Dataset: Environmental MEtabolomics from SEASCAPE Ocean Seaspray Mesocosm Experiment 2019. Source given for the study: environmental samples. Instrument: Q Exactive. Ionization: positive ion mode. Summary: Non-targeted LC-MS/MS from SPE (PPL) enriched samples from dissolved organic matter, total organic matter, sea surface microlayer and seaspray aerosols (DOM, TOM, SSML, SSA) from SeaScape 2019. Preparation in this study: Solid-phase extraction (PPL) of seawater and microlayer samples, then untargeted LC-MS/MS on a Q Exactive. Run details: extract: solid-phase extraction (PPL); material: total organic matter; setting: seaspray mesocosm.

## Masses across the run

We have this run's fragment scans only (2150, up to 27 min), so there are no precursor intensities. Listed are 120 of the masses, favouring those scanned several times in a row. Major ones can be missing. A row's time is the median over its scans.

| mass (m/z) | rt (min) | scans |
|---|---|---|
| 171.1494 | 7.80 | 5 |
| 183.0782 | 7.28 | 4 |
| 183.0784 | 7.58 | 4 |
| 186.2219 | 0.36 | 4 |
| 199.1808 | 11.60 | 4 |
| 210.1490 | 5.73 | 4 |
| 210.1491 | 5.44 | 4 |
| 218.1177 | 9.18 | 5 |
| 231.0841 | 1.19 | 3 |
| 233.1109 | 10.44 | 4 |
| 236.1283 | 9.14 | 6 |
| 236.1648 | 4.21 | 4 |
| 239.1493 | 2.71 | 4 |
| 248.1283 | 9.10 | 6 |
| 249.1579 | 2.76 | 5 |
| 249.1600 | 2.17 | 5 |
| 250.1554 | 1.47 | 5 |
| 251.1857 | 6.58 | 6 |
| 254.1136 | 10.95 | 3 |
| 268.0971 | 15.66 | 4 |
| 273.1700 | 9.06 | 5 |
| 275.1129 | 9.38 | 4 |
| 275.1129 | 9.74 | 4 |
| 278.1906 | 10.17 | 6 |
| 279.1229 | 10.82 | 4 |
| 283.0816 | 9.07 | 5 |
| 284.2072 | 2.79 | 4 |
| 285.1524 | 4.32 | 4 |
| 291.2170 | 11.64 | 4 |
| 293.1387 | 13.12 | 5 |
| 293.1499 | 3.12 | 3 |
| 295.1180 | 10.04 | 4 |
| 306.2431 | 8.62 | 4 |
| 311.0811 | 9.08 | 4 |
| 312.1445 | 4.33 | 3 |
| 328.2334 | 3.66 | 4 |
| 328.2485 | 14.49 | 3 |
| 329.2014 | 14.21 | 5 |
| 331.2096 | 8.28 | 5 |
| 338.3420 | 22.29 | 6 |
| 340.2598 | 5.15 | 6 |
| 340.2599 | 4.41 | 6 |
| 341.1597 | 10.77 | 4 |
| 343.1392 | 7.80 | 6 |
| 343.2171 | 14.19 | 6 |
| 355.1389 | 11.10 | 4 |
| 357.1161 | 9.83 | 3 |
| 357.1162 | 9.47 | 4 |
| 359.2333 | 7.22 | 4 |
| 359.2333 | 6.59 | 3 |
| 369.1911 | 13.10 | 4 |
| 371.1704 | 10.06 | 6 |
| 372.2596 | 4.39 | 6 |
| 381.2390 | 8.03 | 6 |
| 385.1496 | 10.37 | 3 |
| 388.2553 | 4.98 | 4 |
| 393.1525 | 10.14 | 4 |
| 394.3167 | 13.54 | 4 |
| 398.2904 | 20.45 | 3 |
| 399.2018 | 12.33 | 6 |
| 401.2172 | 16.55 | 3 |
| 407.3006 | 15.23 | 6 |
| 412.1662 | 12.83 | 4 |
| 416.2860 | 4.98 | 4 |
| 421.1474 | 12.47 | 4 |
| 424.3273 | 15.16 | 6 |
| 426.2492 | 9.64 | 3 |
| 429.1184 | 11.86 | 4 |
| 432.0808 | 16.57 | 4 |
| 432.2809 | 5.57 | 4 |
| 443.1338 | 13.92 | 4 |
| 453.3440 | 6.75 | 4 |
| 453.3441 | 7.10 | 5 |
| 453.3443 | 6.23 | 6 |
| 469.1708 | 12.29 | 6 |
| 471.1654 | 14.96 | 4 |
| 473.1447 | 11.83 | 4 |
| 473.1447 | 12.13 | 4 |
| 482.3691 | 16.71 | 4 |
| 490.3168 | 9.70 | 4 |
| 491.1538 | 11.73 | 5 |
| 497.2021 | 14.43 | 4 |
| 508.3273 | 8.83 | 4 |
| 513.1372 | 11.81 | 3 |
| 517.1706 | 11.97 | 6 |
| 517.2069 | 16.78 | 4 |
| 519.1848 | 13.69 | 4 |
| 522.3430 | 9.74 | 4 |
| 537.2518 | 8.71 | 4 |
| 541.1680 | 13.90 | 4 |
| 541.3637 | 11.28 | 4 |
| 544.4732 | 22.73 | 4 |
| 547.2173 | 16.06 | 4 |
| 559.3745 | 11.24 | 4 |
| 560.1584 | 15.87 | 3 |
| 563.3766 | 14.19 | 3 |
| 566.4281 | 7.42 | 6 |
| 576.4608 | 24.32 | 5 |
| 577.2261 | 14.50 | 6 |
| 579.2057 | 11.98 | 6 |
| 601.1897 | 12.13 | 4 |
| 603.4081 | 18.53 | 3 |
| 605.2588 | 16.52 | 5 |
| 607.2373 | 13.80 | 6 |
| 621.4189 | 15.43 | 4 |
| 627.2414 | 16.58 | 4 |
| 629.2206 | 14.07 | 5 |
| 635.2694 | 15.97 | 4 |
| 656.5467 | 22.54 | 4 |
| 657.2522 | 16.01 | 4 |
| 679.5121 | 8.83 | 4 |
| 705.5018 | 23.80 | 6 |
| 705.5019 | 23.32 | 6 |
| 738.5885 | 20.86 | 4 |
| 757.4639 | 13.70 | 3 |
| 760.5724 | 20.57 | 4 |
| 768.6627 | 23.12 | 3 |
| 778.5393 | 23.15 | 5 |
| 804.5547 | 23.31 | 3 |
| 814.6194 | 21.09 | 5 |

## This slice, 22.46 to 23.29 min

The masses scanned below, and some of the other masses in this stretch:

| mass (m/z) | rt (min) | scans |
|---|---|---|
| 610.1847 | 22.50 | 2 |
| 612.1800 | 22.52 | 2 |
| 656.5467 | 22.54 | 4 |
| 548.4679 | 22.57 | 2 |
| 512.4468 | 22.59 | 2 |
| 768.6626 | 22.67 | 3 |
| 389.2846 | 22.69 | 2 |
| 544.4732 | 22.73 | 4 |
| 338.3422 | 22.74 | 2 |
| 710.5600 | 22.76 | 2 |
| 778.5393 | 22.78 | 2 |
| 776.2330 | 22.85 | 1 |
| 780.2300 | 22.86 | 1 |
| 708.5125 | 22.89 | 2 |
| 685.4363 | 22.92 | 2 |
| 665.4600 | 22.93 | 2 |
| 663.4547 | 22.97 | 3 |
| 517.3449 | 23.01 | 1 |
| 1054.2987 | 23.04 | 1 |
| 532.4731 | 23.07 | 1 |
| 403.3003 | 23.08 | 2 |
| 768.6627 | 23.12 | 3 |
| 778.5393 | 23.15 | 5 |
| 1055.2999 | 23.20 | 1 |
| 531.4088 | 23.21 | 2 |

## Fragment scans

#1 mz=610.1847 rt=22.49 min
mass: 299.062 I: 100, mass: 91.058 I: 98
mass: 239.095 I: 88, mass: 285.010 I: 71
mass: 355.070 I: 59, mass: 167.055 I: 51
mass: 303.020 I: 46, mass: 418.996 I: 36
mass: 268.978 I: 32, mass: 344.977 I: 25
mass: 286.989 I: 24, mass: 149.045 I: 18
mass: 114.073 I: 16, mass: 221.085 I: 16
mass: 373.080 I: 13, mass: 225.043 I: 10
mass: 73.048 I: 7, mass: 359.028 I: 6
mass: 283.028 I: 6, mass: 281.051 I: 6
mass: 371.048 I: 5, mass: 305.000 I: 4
Likely siloxane background ion.

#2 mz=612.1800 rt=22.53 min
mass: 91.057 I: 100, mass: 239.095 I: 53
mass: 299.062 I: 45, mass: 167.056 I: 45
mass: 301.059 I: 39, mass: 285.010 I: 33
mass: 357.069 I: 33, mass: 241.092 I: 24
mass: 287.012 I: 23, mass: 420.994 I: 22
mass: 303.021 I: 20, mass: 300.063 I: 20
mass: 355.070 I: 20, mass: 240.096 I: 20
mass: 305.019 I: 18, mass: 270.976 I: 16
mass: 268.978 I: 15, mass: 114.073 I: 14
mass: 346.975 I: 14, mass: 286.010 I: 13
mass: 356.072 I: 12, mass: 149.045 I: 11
Likely siloxane background ion. A better scan would help confirm this.

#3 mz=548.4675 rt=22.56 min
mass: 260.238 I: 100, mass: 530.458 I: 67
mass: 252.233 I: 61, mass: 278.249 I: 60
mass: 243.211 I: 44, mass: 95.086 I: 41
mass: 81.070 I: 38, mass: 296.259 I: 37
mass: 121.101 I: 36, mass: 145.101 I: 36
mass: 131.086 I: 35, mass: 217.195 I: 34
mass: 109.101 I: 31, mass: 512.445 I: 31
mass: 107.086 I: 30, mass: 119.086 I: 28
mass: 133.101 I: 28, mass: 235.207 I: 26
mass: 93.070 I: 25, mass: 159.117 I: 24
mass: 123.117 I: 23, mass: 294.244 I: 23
A weak lead: Cer 34:4;O3, C34H61NO4, [M+H]+.
Assigned peaks:
- 81.070: C6H9+
- 93.070: C7H9+
- 95.086: C7H11+
- 107.086: C8H11+
- 109.101: C8H13+
- 119.086: C9H11+
- 121.101: C9H13+
- 123.117: C9H15+
- 131.086: C10H11+
- 133.101: C10H13+
- 145.101: C11H13+
- 159.117: C12H15+
- 217.195: C16H25+
- 243.211: C18H27+
- 252.233: C16H30NO+
- 260.238: C18H30N+
- 278.249: C18H32NO+
- 294.244: C18H32NO2+
- 296.259: C18H34NO2+
- 512.445: C34H58NO2+ (2 H2O lost)
- 530.458: C34H60NO3+ (H2O lost)

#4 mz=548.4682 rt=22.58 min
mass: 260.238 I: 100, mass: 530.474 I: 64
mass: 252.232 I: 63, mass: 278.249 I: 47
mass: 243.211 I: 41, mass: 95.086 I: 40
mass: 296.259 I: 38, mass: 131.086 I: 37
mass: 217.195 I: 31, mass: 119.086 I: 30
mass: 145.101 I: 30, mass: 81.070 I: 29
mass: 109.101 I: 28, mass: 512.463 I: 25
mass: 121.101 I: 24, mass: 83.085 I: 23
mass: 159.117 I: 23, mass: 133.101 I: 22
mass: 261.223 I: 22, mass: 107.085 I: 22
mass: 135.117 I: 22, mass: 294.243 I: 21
A weak lead: Cer 34:4;O3, C34H61NO4, [M+H]+.
Assigned peaks:
- 81.070: C6H9+
- 83.085: C6H11+
- 95.086: C7H11+
- 107.085: C8H11+
- 109.101: C8H13+
- 119.086: C9H11+
- 121.101: C9H13+
- 131.086: C10H11+
- 133.101: C10H13+
- 135.117: C10H15+
- 145.101: C11H13+
- 159.117: C12H15+
- 217.195: C16H25+
- 243.211: C18H27+
- 252.232: C16H30NO+
- 260.238: C18H30N+
- 278.249: C18H32NO+
- 294.243: C18H32NO2+
- 296.259: C18H34NO2+

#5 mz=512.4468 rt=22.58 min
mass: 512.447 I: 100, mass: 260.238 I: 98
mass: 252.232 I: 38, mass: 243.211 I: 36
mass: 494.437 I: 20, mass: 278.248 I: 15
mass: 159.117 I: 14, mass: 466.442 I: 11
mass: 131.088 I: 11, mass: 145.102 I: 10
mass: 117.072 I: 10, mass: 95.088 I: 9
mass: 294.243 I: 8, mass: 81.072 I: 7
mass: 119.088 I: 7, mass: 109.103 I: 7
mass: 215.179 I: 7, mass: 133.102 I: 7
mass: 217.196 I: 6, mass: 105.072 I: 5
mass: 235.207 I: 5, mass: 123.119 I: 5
Comes out with scan 3, and the two masses fit one molecule, C34H61NO4, as [M+H]+ there and [M+H-2H2O]+ here. The ion is then C34H58NO2+.
Assigned peaks:
- 133.102: C10H13+
- 145.102: C11H13+
- 159.117: C12H15+
- 215.179: C16H23+
- 217.196: C16H25+
- 235.207: C16H27O+
- 243.211: C18H27+
- 252.232: C16H30NO+
- 260.238: C18H30N+
- 278.248: C18H32NO+
- 294.243: C18H32NO2+
- 466.442: C33H56N+ (CH2O2 lost)
- 494.437: C34H56NO+ (H2O lost)
- 512.447: C34H58NO2+ precursor

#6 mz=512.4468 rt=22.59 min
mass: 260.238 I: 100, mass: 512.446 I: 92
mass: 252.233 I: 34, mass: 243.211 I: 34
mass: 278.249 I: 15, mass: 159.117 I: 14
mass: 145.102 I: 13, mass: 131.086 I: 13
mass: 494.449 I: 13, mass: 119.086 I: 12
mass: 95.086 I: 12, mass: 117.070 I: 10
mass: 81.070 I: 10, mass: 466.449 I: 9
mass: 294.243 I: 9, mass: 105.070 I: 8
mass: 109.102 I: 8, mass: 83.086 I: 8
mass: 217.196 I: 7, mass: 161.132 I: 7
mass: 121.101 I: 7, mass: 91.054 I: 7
Appears at about the same time as scan 3, and together they fit one molecule, C34H61NO4, as [M+H]+ there and [M+H-2H2O]+ here. Going by this scan only: A weak lead: Cer 34:5;O2, C34H59NO3, [M+H-H2O]+.
Assigned peaks:
- 81.070: C6H9+
- 83.086: C6H11+
- 91.054: C7H7+
- 95.086: C7H11+
- 105.070: C8H9+
- 109.102: C8H13+
- 117.070: C9H9+
- 119.086: C9H11+
- 121.101: C9H13+
- 131.086: C10H11+
- 145.102: C11H13+
- 159.117: C12H15+
- 161.132: C12H17+
- 217.196: C16H25+
- 243.211: C18H27+
- 252.233: C16H30NO+
- 260.238: C18H30N+
- 278.249: C18H32NO+
- 294.243: C18H32NO2+
- 512.446: C34H58NO2+ precursor

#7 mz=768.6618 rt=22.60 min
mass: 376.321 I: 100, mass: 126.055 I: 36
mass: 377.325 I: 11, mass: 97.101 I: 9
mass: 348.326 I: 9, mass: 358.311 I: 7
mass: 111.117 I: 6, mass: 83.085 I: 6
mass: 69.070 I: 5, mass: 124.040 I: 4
Ion formula probably C48H86N3O4+.
Assigned peaks:
- 69.070: C5H9+
- 83.085: C6H11+
- 97.101: C7H13+
- 111.117: C8H15+
- 126.055: C6H8NO2+
- 348.326: C23H42NO+
- 358.311: C24H40NO+
- 376.321: C24H42NO2+

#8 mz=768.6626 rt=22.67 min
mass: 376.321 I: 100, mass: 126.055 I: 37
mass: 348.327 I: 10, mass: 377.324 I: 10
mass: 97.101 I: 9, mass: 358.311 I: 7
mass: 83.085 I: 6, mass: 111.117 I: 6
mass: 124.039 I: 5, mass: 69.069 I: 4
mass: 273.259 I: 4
Ion formula probably C48H86N3O4+.
Assigned peaks:
- 83.085: C6H11+
- 97.101: C7H13+
- 111.117: C8H15+
- 124.039: C6H6NO2+
- 126.055: C6H8NO2+
- 348.327: C23H42NO+
- 358.311: C24H40NO+
- 376.321: C24H42NO2+

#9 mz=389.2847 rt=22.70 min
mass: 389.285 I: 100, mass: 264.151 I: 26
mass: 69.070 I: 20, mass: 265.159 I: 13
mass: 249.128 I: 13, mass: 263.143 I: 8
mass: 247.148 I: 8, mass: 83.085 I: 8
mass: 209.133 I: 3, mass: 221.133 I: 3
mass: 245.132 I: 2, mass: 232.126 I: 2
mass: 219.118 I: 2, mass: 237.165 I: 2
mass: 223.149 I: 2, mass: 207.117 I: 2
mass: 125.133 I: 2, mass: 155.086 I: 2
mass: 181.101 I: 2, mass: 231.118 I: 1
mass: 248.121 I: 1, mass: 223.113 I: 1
Tentative formulas, best first: C28H37O+, score 0.68. If C28H37O+: peaks explained: 265.159 C19H21O+, 263.143 C19H19O+, 249.128 C18H17O+, 247.148 C19H19+, 245.132 C19H17+, 237.165 C18H21+, 231.118 C18H15+, 223.149 C17H19+, 221.133 C17H17+, 209.133 C16H17+, 207.117 C16H15+, 181.101 C14H13+, 155.086 C12H11+, 125.133 C9H17+, 83.085 C6H11+, 69.070 C5H9+.

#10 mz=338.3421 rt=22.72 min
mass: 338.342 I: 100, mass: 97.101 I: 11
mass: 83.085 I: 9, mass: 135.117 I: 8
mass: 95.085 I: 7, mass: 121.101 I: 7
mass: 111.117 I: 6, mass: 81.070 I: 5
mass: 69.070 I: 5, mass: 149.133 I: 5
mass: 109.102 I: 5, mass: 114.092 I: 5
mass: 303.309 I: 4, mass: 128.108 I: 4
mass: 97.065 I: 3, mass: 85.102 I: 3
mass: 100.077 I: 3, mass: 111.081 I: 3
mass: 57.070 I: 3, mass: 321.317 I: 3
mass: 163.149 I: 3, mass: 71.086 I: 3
A weak lead: FA 22:1 amide, C22H43NO, [M+H]+.
Assigned peaks:
- 57.070: C4H9+
- 69.070: C5H9+
- 71.086: C5H11+
- 81.070: C6H9+
- 83.085: C6H11+
- 85.102: C6H13+
- 95.085: C7H11+
- 97.065: C6H9O+
- 97.101: C7H13+
- 100.077: C5H10NO+
- 109.102: C8H13+
- 111.081: C7H11O+
- 111.117: C8H15+
- 114.092: C6H12NO+
- 121.101: C9H13+
- 128.108: C7H14NO+
- 135.117: C10H15+
- 149.133: C11H17+
- 163.149: C12H19+
- 338.342: C22H44NO+ precursor

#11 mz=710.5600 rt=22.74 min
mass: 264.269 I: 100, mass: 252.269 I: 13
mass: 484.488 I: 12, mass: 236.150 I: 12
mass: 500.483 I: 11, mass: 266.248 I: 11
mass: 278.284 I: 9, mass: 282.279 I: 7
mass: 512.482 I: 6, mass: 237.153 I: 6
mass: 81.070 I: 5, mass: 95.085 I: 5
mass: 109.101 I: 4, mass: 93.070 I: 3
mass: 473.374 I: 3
Likely the lipid HexCer 35:3;O2 (C41H75NO8, [M+H]+).
Assigned peaks:
- 81.070: C6H9+
- 95.085: C7H11+
- 236.150: C10H22NO5+
- 252.269: C17H34N+
- 264.269: C18H34N+
- 266.248: C17H32NO+
- 278.284: C19H36N+
- 282.279: C18H36NO+
- 484.488: C34H62N+
- 500.483: C34H62NO+
- 512.482: C35H62NO+

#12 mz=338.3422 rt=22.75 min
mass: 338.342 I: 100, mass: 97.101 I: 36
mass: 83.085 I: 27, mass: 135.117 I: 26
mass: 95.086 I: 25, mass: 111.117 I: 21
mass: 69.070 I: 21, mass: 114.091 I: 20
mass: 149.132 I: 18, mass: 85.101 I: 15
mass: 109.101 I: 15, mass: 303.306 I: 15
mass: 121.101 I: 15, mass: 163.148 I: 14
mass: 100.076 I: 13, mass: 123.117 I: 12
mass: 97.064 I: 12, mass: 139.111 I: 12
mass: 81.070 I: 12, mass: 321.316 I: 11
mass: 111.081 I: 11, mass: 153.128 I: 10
Ion C22H44NO+, likely [M+H]+ of C22H43NO; structure open.
Assigned peaks:
- 69.070: C5H9+
- 81.070: C6H9+
- 83.085: C6H11+
- 85.101: C6H13+
- 95.086: C7H11+
- 97.064: C6H9O+
- 97.101: C7H13+
- 100.076: C5H10NO+
- 109.101: C8H13+
- 111.081: C7H11O+
- 111.117: C8H15+
- 114.091: C6H12NO+
- 121.101: C9H13+
- 123.117: C9H15+
- 135.117: C10H15+
- 139.111: C9H15O+
- 149.132: C11H17+
- 153.128: C10H17O+
- 163.148: C12H19+
- 303.306: C22H39+ (H2O + NH3 lost)
- 321.316: C22H41O+ (NH3 lost)
- 338.342: C22H44NO+ precursor

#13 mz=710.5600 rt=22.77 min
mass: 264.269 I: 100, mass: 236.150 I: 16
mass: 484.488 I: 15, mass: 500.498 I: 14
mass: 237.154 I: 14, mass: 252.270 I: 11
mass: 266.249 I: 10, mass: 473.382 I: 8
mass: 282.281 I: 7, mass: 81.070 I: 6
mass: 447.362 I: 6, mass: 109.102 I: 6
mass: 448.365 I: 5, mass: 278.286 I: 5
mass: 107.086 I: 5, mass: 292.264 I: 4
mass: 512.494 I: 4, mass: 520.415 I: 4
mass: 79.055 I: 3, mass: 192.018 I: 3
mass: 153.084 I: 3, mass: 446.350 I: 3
Likely the lipid HexCer 35:3;O2 (C41H75NO8, [M+H]+).
Assigned peaks:
- 81.070: C6H9+
- 107.086: C8H11+
- 109.102: C8H13+
- 236.150: C10H22NO5+
- 264.269: C18H34N+
- 292.264: C19H34NO+
- 484.488: C34H62N+

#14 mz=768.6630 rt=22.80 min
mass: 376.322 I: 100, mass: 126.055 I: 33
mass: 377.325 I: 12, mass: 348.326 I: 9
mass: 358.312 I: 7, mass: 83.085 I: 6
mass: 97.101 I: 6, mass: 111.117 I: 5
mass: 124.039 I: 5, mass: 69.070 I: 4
Ion formula probably C48H86N3O4+.
Assigned peaks:
- 69.070: C5H9+
- 83.085: C6H11+
- 97.101: C7H13+
- 111.117: C8H15+
- 124.039: C6H6NO2+
- 126.055: C6H8NO2+
- 348.326: C23H42NO+
- 376.322: C24H42NO2+

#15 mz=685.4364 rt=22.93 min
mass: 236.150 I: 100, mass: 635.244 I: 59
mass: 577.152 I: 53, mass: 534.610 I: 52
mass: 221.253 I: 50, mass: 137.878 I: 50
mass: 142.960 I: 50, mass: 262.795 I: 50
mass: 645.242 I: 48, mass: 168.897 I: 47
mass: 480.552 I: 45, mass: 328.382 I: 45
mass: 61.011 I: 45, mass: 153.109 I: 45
Composition C42H63NaO4P+; not identified further. Another ion of the same compound would help confirm this.

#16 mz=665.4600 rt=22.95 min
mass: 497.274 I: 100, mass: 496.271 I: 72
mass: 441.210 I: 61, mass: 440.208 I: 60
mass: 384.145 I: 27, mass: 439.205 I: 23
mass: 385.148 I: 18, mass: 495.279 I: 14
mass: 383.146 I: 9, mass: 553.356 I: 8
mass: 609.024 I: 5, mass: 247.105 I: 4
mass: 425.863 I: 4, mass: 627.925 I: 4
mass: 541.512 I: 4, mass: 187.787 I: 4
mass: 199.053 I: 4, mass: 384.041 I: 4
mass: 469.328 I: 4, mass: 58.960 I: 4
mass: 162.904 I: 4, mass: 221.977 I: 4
Composition C42H64O4P+; not identified further. The selected precursor is its M+2 isotope peak.

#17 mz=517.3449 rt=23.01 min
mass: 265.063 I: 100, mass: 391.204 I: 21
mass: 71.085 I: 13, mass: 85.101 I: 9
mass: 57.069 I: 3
Ion formula probably C31H50O4P+.
Assigned peaks:
- 71.085: C5H11+
- 85.101: C6H13+
- 265.063: C13H14O4P+
- 391.204: C22H32O4P+

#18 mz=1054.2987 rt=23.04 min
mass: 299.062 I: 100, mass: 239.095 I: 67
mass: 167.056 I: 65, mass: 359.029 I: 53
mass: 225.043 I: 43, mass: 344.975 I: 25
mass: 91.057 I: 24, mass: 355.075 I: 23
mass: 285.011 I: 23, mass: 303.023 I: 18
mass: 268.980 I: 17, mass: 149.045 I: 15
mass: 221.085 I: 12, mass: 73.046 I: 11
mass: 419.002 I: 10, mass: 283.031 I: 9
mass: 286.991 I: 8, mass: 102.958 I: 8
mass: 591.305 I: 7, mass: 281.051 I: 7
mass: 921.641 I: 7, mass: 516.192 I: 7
Likely siloxane background ion.

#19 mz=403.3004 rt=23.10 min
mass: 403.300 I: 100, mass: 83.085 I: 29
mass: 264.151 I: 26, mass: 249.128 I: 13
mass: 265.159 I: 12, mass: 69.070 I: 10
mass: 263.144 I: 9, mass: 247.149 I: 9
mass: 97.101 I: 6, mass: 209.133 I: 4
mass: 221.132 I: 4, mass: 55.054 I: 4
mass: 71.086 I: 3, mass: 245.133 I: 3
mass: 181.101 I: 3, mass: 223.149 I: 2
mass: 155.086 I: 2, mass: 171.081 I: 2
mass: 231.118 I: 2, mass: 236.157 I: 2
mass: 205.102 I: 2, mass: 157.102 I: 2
Tentative formulas, best first: C29H39O+, score 0.61. If C29H39O+: assigned product ions: 265.159 C19H21O+, 263.144 C19H19O+, 249.128 C18H17O+, 247.149 C19H19+, 245.133 C19H17+, 231.118 C18H15+, 223.149 C17H19+, 221.132 C17H17+, 209.133 C16H17+, 205.102 C16H13+, 181.101 C14H13+, 171.081 C12H11O+, 157.102 C12H13+, 155.086 C12H11+, 97.101 C7H13+, 83.085 C6H11+, 71.086 C5H11+, 69.070 C5H9+, 55.054 C4H7+.

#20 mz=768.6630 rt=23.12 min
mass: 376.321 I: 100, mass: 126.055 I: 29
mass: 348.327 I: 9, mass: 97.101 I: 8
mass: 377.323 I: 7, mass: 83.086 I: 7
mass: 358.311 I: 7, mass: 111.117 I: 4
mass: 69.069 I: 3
Ion formula probably C48H86N3O4+.
Assigned peaks:
- 83.086: C6H11+
- 97.101: C7H13+
- 126.055: C6H8NO2+
- 348.327: C23H42NO+
- 358.311: C24H40NO+
- 376.321: C24H42NO2+

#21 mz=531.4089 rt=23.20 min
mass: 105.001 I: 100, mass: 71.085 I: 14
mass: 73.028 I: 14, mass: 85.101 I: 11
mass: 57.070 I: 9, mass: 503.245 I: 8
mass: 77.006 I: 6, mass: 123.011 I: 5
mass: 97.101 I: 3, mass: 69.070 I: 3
[M+H]+ of C30H58O5S; probably CCCCCCCCCCCCOC(=O)CCSCCC(=O)OCCCCCCC(O)CCCCC or a near isomer.
Assigned peaks:
- 57.070: C4H9+
- 71.085: C5H11+
- 73.028: C3H5O2+
- 77.006: C2H5OS+
- 85.101: C6H13+
- 105.001: C3H5O2S+
- 123.011: C3H7O3S+

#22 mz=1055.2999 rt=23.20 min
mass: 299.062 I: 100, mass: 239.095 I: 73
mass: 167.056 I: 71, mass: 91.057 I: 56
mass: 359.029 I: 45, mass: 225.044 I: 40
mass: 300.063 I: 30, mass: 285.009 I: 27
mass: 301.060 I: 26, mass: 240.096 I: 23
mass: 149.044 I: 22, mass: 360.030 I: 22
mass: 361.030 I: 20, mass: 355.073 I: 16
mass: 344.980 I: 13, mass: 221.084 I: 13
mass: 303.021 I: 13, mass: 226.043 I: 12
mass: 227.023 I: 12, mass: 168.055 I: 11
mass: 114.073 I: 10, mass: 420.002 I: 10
Likely siloxane background ion.

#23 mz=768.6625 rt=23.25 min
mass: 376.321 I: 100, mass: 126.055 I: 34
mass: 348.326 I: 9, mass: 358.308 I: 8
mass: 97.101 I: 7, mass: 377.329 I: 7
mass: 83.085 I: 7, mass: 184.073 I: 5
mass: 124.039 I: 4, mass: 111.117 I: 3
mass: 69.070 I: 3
Ion formula probably C48H86N3O4+.
Assigned peaks:
- 83.085: C6H11+
- 97.101: C7H13+
- 126.055: C6H8NO2+
- 348.326: C23H42NO+
- 376.321: C24H42NO2+

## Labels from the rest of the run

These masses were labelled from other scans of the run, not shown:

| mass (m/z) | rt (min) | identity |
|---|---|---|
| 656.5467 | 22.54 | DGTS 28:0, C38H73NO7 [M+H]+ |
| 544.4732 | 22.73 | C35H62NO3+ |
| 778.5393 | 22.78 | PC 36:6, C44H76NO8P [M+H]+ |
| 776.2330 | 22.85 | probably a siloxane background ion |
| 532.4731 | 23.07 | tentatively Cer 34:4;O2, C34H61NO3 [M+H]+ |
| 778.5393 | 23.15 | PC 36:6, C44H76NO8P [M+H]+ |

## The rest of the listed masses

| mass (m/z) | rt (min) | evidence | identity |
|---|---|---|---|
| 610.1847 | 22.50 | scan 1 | probably a siloxane background ion |
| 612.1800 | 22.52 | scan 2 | probably a siloxane background ion |
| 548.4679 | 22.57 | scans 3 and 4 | tentatively Cer 34:4;O3, C34H61NO4 [M+H]+ |
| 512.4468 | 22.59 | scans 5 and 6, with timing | tentatively Cer 34:5;O2, C34H59NO3 [M+H-H2O]+, though it may just be [M+H-2H2O]+ of the molecule that gives 548.4679 (tentatively Cer 34:4;O3) |
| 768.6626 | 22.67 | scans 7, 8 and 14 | tentatively C48H86N3O4+ |
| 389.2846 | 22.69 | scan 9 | unassigned |
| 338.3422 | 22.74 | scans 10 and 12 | tentatively FA 22:1 amide, C22H43NO [M+H]+, usually a lab contaminant |
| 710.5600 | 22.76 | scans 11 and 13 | likely HexCer 35:3;O2, C41H75NO8 [M+H]+ |
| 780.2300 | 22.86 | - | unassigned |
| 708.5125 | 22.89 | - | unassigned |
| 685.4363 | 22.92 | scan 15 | probably C42H63NaO4P+ |
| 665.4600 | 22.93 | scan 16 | perhaps an isotope peak of C42H64O4P+ |
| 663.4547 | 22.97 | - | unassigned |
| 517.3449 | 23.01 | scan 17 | tentatively C31H50O4P+ |
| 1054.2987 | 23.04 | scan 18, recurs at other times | probably a siloxane background ion (perhaps background, or a peak's tail) |
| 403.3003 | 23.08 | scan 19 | unassigned |
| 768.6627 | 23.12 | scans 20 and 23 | tentatively C48H86N3O4+ |
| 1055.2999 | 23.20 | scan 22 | probably a siloxane background ion |
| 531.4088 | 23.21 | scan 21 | likely CCCCCCCCCCCCOC(=O)CCSCCC(=O)OCCCCCCC(O)CCCCC or an isomer, C30H58O5S [M+H]+, usually a lab contaminant |